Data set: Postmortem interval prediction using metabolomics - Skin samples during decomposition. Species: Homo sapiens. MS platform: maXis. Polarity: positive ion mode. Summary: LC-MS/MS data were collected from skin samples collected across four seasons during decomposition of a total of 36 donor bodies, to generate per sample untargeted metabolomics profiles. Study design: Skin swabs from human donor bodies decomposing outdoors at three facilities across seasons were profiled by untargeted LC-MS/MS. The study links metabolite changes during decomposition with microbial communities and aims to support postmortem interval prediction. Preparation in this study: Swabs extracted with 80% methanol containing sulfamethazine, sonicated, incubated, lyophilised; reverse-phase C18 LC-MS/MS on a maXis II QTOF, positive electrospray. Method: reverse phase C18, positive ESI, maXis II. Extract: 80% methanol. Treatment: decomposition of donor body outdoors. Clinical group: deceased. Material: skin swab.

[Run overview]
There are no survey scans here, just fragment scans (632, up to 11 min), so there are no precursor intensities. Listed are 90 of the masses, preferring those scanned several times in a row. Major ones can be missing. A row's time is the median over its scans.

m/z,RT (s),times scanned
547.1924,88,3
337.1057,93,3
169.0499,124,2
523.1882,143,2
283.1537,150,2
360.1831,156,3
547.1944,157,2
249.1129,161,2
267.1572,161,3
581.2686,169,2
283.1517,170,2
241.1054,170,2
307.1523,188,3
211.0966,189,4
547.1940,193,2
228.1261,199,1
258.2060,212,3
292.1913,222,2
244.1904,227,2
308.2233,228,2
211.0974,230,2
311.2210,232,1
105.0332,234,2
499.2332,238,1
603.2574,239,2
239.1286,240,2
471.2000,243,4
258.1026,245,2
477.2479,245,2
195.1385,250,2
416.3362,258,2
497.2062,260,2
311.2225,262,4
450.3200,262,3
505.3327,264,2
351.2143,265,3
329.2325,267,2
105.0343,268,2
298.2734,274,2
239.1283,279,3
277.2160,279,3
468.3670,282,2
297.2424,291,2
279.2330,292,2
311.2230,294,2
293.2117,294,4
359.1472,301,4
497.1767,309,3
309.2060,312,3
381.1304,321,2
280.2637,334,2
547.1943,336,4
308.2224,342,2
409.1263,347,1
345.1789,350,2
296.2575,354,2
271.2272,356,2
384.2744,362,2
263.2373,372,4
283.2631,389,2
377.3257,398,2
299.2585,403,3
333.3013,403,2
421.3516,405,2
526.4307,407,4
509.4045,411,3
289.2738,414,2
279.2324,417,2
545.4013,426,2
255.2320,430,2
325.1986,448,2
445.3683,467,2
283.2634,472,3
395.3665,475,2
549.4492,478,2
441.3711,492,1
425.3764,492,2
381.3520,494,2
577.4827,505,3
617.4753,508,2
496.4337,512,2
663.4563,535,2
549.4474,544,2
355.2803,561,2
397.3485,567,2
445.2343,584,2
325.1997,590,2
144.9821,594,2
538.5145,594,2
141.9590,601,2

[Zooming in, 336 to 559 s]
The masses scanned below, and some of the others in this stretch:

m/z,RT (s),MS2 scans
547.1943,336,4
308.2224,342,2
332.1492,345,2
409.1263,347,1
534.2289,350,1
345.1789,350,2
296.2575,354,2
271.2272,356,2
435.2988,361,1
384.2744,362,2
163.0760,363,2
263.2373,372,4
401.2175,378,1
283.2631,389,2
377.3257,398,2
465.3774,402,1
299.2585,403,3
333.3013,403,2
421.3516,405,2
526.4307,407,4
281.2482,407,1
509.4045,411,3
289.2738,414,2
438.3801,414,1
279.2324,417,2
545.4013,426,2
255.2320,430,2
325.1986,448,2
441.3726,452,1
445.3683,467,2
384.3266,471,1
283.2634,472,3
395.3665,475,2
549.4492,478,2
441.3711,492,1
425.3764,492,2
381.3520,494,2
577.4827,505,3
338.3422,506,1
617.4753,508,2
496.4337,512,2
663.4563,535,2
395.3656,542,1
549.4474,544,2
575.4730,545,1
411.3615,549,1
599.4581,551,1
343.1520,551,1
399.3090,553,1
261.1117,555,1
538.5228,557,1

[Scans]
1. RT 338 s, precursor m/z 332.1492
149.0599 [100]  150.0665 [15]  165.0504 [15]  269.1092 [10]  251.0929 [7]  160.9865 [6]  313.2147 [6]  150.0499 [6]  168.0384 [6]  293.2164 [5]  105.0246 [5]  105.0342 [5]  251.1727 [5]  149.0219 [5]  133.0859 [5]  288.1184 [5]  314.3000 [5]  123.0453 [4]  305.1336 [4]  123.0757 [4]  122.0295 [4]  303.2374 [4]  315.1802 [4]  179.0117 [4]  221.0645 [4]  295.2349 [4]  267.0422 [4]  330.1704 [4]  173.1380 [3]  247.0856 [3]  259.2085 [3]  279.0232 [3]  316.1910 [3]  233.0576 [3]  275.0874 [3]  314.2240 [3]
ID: Peaks explained: 251.0929 C13H15O5+, 149.0599 C9H9O2+. Composition C18H22NO5+; not identified further.

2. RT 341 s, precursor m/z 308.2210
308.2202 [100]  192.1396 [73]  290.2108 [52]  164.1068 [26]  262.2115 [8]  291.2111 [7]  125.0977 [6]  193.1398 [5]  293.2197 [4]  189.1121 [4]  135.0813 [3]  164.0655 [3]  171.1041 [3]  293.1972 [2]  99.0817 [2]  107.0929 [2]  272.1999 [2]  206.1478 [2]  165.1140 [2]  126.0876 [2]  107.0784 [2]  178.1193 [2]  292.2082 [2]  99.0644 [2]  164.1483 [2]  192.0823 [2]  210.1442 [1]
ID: Fragment formulas: 290.2108 C18H28NO2+, 192.1396 C12H18NO+, 164.1068 C10H14NO+, 125.0977 C8H13O+. C18H30NO3+; most likely C18H29NO3 as [M+H]+. No structure assigned.
Ranked candidates for C18H29NO3 [M+H]+:
CCCCCc1ccc(C(=O)CCCCCCCC(=O)O)[nH]1 (in silico), p=0.15
none of these, p=0.85

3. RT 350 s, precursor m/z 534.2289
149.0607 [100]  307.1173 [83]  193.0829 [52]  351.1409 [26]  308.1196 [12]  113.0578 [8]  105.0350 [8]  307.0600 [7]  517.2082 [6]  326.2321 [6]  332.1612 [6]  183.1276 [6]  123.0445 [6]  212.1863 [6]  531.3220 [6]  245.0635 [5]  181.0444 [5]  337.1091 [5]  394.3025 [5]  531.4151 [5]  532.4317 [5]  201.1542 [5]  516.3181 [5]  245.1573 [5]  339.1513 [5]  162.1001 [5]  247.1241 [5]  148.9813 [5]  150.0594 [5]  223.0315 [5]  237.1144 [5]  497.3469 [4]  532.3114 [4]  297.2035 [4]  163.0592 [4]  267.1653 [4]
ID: Assigned product ions: 517.2082 C27H33O10+, 351.1409 C18H23O7+, 307.1173 C16H19O6+, 149.0607 C9H9O2+, 123.0445 C7H7O2+, 105.0350 C7H5O+. C27H36NO10+; most likely C27H32O10 as [M+NH4]+. No structure assigned. Likely class: Benzene and substituted derivatives.
Ranked candidates for C27H32O10 [M+NH4]+:
O=C(CCCC(=O)OCCOCCOC(=O)c1ccccc1)OCCOCCOC(=O)c1ccccc1 (in silico), p=0.20
none of these, p=0.80

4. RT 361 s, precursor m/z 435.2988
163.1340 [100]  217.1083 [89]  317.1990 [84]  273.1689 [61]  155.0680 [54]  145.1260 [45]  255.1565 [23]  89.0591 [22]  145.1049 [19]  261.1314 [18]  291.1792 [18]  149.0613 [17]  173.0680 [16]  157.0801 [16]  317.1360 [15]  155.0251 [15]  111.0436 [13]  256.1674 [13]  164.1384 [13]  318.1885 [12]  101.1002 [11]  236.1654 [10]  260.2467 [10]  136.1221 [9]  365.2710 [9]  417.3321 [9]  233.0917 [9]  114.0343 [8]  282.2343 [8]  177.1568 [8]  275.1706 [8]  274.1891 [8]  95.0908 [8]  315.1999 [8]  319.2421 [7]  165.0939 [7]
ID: Assigned product ions: 317.1990 C16H29O6+, 273.1689 C14H25O5+, 217.1083 C10H17O5+, 163.1340 C8H19O3+. Tentative: Bis[2-(2-butoxyethoxy)ethyl] hexandioate (C22H42O8, [M+H]+), CCCCOCCOCCOC(=O)CCCCC(=O)OCCOCCOCCCC, or a close isomer.

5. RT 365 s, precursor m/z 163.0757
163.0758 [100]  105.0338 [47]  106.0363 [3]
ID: Composition C10H11O2+; not identified further.
Ranked candidates:
Allyl benzoate, C=CCOC(=O)c1ccccc1 as [M+H]+, p=0.38
Benzoylacetone, CC(=O)CC(=O)c1ccccc1 as [M+H]+, p=0.11
3-hydroxypropyl benzoate, O=C(OCCCO)c1ccccc1 as [M+H-H2O]+, p=0.06
none of these, p=0.45

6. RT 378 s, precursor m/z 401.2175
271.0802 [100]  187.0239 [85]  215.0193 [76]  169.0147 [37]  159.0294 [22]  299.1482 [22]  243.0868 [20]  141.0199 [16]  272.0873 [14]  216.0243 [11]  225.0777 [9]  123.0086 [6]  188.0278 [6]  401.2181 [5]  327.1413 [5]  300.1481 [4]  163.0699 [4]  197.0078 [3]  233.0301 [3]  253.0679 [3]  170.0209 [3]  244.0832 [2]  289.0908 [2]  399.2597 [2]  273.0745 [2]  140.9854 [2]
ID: Assigned product ions: 299.1482 C15H23O6+, 271.0802 C12H15O7+, 215.0193 C8H7O7+, 187.0239 C7H7O6+, 169.0147 C7H5O5+, 159.0294 C6H7O5+. C20H33O8+; most likely C20H32O8 as [M+H]+. No structure assigned. Likely class: Carboxylic acids and derivatives.

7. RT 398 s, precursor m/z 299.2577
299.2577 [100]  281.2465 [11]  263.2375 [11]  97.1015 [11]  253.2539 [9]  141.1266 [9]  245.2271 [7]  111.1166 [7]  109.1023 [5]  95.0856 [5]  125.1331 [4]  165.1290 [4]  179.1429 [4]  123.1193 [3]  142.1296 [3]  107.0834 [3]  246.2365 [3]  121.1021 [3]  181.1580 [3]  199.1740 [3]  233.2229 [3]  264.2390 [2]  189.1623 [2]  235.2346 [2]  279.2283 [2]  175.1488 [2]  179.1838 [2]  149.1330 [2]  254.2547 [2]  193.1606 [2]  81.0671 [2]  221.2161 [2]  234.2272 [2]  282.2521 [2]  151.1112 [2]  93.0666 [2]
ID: Peaks explained: 281.2465 C18H33O2+, 263.2375 C18H31O+, 253.2539 C17H33O+, 97.1015 C7H13+. Composition C18H35O3+; not identified further.

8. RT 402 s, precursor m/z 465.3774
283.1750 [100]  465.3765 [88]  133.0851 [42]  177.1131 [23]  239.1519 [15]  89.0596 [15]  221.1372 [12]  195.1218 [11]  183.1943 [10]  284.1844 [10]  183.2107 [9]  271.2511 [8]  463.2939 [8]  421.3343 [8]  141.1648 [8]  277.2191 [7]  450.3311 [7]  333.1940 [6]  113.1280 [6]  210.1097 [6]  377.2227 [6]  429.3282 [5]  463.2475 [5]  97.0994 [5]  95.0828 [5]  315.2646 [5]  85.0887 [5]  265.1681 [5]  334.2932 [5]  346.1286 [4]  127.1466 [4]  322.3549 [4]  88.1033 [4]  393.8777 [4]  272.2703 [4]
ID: Assigned product ions: 283.1750 C12H27O7+, 195.1218 C8H19O5+, 183.2107 C13H27+, 141.1648 C10H21+. C25H53O7+; most likely C25H52O7 as [M+H]+. No structure assigned.
Ranked candidates for C25H52O7 [M+H]+:
CCCCCCCCCCCCCOCCOCCOCCOCCOCCOCCO, p=0.33
CC(C)CCCCCCCCCCOCCOCCOCCOCCOCCOCCO, p=0.13
none of these, p=0.54

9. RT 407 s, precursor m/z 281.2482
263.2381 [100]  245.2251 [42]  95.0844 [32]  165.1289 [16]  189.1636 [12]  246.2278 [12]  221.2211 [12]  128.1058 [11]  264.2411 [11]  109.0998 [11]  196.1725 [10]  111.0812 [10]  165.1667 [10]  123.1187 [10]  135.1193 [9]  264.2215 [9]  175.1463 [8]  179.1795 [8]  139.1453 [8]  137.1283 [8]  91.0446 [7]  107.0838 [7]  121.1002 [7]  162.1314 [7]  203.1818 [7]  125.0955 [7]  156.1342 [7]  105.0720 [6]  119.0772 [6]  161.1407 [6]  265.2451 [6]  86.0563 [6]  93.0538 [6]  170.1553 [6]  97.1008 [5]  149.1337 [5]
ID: Fragment formulas: 263.2381 C18H31O+, 245.2251 C18H29+, 165.1289 C11H17O+, 95.0844 C7H11+. Composition C18H33O2+; not identified further.

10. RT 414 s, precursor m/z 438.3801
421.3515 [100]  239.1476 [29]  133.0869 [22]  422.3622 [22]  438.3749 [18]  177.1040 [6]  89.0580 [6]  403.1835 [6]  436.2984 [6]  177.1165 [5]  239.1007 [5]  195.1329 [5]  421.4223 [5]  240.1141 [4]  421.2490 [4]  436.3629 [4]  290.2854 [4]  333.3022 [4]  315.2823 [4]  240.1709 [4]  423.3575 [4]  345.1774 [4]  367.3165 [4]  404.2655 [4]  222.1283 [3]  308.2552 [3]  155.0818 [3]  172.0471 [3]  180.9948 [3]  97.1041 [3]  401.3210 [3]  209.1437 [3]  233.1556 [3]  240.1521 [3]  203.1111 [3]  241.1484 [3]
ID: Peaks explained: 421.3515 C23H49O6+, 333.3022 C19H41O4+, 290.2854 C20H36N+, 239.1476 C10H23O6+. C23H52NO6+; most likely C23H48O6 as [M+NH4]+. No structure assigned. Likely class: Organooxygen compounds.
Ranked candidates for C23H48O6 [M+NH4]+:
2-[2-[2-[2-(2-tridecoxyethoxy)ethoxy]ethoxy]ethoxy]ethanol, CCCCCCCCCCCCCOCCOCCOCCOCCOCCO, p=0.37
CCCCCCCCCCC(C)COCCOCCOCCOCCOCCO (in silico), p=0.03
none of these, p=0.60

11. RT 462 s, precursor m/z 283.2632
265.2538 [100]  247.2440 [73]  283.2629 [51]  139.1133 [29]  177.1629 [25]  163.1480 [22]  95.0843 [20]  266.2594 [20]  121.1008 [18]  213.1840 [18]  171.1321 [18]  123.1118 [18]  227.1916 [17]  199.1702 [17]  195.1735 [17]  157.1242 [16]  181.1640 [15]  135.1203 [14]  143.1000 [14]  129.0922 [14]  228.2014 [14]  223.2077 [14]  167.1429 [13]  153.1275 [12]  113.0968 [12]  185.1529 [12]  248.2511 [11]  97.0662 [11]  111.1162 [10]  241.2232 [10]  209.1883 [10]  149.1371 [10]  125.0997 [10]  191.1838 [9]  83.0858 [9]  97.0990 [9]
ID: Composition C18H35O2+; not identified further.

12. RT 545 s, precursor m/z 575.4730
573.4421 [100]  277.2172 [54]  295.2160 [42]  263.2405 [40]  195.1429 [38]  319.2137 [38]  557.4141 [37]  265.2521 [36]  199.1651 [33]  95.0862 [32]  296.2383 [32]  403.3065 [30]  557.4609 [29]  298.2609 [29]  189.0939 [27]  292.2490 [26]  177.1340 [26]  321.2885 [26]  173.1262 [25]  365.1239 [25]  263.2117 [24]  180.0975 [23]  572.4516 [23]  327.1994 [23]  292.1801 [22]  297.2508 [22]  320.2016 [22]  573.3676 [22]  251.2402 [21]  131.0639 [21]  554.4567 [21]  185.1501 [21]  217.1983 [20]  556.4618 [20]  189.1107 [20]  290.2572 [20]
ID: Mass differences fit H2O to 557.4609. Fragments with one fitting formula: 95.0862 C7H11+.

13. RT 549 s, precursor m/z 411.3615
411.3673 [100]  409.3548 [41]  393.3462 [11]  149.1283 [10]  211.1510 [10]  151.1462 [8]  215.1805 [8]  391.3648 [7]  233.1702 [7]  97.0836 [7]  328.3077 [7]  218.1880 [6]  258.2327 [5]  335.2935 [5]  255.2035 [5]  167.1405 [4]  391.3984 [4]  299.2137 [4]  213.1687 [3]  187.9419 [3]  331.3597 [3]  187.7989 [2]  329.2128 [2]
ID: Ion formula probably C29H47O+. This scan alone may not settle the call.

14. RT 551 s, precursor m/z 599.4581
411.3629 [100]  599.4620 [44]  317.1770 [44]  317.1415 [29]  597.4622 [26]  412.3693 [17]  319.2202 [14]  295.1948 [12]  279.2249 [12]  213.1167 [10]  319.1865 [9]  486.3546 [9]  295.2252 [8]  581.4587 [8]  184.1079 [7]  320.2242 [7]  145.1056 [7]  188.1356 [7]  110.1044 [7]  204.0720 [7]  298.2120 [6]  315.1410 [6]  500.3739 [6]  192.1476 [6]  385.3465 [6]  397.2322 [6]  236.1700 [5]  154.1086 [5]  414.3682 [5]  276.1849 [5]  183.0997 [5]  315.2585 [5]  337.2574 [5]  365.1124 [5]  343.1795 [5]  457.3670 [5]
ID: Ion formula probably C38H63O5+. This scan alone may not settle the call.
Ranked candidates for C38H62O5 [M+H]+:
CCC(CCC(C)C1CCC2C3C(=O)C=C4CC(OC(=O)CCCCCCCC(=O)O)CCC4(C)C3CCC12C)C(C)C (in silico), p=0.10
none of these, p=0.90

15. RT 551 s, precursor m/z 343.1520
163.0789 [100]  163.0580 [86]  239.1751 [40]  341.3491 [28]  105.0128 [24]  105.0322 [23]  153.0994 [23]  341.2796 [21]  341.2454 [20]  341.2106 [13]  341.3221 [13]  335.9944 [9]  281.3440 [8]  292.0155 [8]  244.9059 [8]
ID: Ion formula probably C20H23O5+. Some main peaks are unassigned, so the spectrum may be mixed.

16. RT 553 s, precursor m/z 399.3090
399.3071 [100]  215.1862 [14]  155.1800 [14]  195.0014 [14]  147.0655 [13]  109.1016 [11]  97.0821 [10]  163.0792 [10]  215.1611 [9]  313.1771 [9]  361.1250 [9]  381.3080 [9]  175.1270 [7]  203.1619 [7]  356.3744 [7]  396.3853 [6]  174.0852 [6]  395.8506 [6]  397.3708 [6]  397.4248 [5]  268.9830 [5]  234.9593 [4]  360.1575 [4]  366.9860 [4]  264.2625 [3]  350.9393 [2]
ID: Fragments with one fitting formula: 155.1800 C11H23+, 109.1016 C8H13+.

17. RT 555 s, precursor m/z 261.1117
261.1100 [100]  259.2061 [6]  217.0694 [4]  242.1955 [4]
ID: Ion formula probably C13H18NaO4+. This ion alone may not settle the call.

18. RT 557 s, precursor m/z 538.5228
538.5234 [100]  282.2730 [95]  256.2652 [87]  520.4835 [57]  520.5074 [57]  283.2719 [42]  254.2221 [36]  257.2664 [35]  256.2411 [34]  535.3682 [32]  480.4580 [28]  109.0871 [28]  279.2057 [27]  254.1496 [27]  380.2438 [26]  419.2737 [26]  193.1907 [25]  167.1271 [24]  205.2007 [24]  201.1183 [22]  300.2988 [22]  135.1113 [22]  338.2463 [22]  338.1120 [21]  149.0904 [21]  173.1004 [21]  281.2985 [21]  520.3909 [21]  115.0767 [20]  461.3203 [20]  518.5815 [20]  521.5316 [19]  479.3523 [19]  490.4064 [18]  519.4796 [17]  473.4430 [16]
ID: Ion formula probably C34H68NO3+. This scan alone may not settle the call. Some main peaks are unassigned, so the spectrum may be mixed.

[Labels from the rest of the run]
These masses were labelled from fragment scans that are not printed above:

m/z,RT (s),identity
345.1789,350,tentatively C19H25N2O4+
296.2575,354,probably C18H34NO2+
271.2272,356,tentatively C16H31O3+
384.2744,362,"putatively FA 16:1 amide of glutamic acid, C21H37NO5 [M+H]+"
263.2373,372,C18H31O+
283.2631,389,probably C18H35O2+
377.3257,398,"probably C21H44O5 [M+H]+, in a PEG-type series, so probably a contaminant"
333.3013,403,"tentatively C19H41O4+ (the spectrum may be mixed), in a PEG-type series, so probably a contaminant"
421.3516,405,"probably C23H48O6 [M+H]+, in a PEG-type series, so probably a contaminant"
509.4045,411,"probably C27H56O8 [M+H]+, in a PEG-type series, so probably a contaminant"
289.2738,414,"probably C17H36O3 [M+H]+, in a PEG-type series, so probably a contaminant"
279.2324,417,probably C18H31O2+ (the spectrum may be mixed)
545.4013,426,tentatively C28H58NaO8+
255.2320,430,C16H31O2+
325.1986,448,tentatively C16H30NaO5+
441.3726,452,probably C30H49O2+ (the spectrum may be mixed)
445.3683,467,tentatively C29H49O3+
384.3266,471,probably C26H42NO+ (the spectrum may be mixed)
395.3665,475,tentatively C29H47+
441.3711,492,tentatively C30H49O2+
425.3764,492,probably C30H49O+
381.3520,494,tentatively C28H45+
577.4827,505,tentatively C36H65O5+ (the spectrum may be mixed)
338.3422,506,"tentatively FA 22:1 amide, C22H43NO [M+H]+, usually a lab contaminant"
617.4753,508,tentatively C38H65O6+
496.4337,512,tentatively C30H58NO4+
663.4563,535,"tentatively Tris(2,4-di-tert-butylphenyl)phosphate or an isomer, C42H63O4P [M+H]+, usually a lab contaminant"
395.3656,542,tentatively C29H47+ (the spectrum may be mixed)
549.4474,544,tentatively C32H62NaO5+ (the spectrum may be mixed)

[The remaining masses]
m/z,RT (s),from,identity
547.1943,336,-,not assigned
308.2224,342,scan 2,probably C18H29NO3 [M+H]+
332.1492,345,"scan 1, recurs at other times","C18H22NO5+ (perhaps background, or a peak's tail)"
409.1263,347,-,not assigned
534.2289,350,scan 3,probably C27H32O10 [M+NH4]+
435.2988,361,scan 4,"tentatively Bis[2-(2-butoxyethoxy)ethyl] hexandioate or an isomer, C22H42O8 [M+H]+, usually a lab contaminant"
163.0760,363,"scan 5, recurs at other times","C10H11O2+ (perhaps background, or a peak's tail)"
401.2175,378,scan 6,probably C20H32O8 [M+H]+
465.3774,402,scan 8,"probably C25H52O7 [M+H]+, in a PEG-type series, so probably a contaminant"
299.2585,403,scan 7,C18H35O3+
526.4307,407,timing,"probably [M+NH4]+ of the molecule that gives 509.4045 (C27H56O8), in a PEG-type series, so probably a contaminant"
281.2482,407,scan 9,C18H33O2+
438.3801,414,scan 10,"probably C23H48O6 [M+NH4]+, in a PEG-type series, so probably a contaminant"
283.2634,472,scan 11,C18H35O2+
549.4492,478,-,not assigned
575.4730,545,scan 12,not assigned
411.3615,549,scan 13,tentatively C29H47O+
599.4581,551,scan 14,tentatively C38H63O5+
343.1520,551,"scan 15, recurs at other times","tentatively C20H23O5+ (the spectrum may be mixed) (perhaps background, or a peak's tail)"
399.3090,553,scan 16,not assigned
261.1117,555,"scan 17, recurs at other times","tentatively C13H18NaO4+ (perhaps background, or a peak's tail)"
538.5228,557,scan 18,tentatively C34H68NO3+ (the spectrum may be mixed)

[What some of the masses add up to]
- At 411 s, 2 masses probably come from one molecule, C27H56O8, in a PEG-type series, so probably a contaminant: 509.4045 [M+H]+ and 526.4307 [M+NH4]+.